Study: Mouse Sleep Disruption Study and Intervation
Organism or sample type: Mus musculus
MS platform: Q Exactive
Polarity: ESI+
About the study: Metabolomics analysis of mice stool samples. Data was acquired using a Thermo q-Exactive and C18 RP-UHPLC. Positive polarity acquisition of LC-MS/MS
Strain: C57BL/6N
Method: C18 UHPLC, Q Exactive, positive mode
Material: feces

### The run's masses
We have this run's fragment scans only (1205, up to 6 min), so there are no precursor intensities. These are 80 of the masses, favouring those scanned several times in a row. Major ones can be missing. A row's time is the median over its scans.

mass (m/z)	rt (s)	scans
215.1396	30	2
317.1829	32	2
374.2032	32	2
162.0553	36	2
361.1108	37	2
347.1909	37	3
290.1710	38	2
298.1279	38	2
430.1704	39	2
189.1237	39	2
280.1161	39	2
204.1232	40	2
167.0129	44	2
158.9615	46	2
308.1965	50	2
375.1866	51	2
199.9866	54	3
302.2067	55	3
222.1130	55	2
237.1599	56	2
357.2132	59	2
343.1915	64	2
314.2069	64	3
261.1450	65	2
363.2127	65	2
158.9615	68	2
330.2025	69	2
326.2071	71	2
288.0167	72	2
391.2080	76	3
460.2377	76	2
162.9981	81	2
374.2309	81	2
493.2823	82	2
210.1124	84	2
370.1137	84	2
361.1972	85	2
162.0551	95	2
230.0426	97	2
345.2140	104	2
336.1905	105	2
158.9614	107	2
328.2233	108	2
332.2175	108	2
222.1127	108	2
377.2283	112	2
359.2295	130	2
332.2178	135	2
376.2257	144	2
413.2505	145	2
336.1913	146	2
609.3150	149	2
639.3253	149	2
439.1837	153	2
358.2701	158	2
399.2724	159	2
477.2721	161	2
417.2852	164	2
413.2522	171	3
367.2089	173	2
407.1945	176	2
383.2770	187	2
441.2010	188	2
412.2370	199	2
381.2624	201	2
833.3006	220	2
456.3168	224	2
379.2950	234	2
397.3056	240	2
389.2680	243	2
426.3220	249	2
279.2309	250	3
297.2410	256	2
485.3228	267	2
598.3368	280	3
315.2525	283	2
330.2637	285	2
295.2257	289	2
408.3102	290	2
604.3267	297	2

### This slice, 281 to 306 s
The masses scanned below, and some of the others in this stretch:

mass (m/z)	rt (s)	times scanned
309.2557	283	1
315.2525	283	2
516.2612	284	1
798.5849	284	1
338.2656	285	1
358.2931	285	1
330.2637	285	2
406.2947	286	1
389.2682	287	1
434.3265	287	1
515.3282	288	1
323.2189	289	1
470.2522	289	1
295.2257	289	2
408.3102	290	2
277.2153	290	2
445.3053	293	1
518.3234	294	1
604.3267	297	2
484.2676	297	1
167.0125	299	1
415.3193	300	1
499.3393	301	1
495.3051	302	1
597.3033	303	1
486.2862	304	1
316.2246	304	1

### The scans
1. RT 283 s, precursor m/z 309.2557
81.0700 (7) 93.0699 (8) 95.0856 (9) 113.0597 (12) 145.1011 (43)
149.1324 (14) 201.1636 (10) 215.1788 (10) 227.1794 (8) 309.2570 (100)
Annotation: Candidate ion formulas, none certain: C23H33+ 0.38. Small ions: 149.1324 C11H17+, 145.1011 C11H13+, 95.0856 C7H11+, 93.0699 C7H9+, 81.0700 C6H9+.

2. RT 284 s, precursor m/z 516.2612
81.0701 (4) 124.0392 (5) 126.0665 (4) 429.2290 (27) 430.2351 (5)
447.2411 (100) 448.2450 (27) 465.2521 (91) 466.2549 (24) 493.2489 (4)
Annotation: Candidate ion formulas, none certain: C25H42NO8S+ 0.17.

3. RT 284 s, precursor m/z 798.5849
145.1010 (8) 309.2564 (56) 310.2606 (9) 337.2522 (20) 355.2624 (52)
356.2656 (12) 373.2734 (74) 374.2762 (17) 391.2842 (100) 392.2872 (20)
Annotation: Likely 12-Ketolithocholic acid, CC(CCC(=O)O)C1CCC2C3CCC4CC(O)CCC4(C)C3CC(=O)C12C or a close isomer (C24H38O4, [2M+NH4]+). Class: Steroids and steroid derivatives. Another ion of the same compound would help confirm this.
Assigned peaks: 145.1010 C11H13+ | 309.2564 C23H33+ | 337.2522 C24H33O+ | 355.2624 C24H35O2+ | 373.2734 C24H37O3+ | 391.2842 C24H39O4+

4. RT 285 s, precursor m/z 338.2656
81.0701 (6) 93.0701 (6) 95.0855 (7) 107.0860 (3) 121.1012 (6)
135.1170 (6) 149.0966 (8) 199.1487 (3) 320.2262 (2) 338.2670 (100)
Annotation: Best ion formula, uncertain: C20H36NO3+.
Assigned peaks: 81.0701 C6H9+ | 93.0701 C7H9+ | 95.0855 C7H11+ | 107.0860 C8H11+ | 121.1012 C9H13+ | 135.1170 C10H15+ | 149.0966 C10H13O+ | 338.2670 C20H36NO3+ (precursor)

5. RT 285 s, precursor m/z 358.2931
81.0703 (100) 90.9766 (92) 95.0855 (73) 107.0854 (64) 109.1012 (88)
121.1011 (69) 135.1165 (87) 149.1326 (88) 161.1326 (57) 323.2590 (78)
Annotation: Best ion formula, uncertain: C20H40NO4+. A better scan would help confirm this.
Assigned peaks: 81.0703 C6H9+ | 95.0855 C7H11+ | 107.0854 C8H11+ | 109.1012 C8H13+ | 121.1011 C9H13+ | 135.1165 C10H15+ | 149.1326 C11H17+ | 161.1326 C12H17+ | 323.2590 C20H35O3+ (H2O + NH3 lost)

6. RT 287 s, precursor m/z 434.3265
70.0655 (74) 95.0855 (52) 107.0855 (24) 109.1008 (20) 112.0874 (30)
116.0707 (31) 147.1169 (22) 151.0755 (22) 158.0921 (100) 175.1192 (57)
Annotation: Ion formula C26H44NO4+; adduct and structure open. A better scan would help confirm this.
Assigned peaks: 95.0855 C7H11+ | 107.0855 C8H11+ | 109.1008 C8H13+ | 147.1169 C11H15+ | 151.0755 C9H11O2+

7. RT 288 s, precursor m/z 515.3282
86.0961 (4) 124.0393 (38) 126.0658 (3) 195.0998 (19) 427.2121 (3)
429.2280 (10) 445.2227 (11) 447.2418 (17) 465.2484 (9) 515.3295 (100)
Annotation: Small ions: 126.0658 C5H8N3O+, 86.0961 C5H12N+.

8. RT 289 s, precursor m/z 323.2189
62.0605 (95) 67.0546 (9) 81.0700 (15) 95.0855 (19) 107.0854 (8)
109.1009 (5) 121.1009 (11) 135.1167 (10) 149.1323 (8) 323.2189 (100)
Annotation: Best ion formula, uncertain: C17H32NaO4+. This spectrum alone may not be enough to confirm it.

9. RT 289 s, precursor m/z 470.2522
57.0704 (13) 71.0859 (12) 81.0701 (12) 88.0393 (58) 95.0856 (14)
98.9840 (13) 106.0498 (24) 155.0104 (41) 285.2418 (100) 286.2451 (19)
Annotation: A weak lead: LPS 14:0, C20H40NO9P, [M+H]+.
Assigned peaks: 57.0704 C4H9+ | 71.0859 C5H11+ | 81.0701 C6H9+ | 88.0393 C3H6NO2+ | 95.0856 C7H11+ | 98.9840 H4O4P+ | 106.0498 C3H8NO3+ | 155.0104 C3H8O5P+ | 285.2418 C17H33O3+

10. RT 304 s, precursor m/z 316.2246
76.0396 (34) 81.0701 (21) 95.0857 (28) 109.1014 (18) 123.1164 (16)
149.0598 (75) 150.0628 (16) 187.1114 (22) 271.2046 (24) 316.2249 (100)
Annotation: Candidate ion formulas, none certain: C20H30NO2+ 0.56. If C20H30NO2+: assigned product ions: 271.2046 C19H27O+, 187.1114 C13H15O+, 149.0598 C9H9O2+, 123.1164 C9H15+, 109.1014 C8H13+, 95.0857 C7H11+, 81.0701 C6H9+, 76.0396 C2H6NO2+. Precursor loses CH3NO to 271.2046.

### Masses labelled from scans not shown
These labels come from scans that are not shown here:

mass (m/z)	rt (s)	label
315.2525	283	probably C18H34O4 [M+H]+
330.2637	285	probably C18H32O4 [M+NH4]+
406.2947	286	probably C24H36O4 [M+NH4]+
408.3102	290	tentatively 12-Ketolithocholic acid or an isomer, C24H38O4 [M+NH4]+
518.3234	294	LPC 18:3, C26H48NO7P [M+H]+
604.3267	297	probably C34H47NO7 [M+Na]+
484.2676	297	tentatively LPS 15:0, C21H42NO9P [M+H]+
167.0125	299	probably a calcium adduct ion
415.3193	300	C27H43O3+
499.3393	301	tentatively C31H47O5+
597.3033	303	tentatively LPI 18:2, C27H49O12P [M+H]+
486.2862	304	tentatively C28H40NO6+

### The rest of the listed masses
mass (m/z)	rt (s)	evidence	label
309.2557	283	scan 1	unassigned
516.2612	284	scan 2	unassigned
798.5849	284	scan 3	likely 12-Ketolithocholic acid or an isomer, C24H38O4 [2M+NH4]+
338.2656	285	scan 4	tentatively C20H36NO3+
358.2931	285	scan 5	tentatively C20H40NO4+
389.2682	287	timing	probably [M+H]+ of the molecule that gives 406.2947 (C24H36O4)
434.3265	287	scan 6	probably C26H44NO4+
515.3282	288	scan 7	unassigned
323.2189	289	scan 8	tentatively C17H32NaO4+
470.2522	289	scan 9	tentatively LPS 14:0, C20H40NO9P [M+H]+
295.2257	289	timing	probably [M+H-H2O]+ of the molecule that gives 330.2637 (C18H32O4)
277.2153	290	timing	probably [M+H-2H2O]+ of the molecule that gives 330.2637 (C18H32O4)
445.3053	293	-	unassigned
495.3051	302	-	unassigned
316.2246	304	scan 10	unassigned

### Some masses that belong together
- At 285 s, 3 masses probably come from one molecule, C18H32O4: 330.2637 [M+NH4]+, 295.2257 [M+H-H2O]+ and 277.2153 [M+H-2H2O]+.
- At 286 s, 2 masses probably come from one molecule, C24H36O4: 406.2947 [M+NH4]+ and 389.2682 [M+H]+.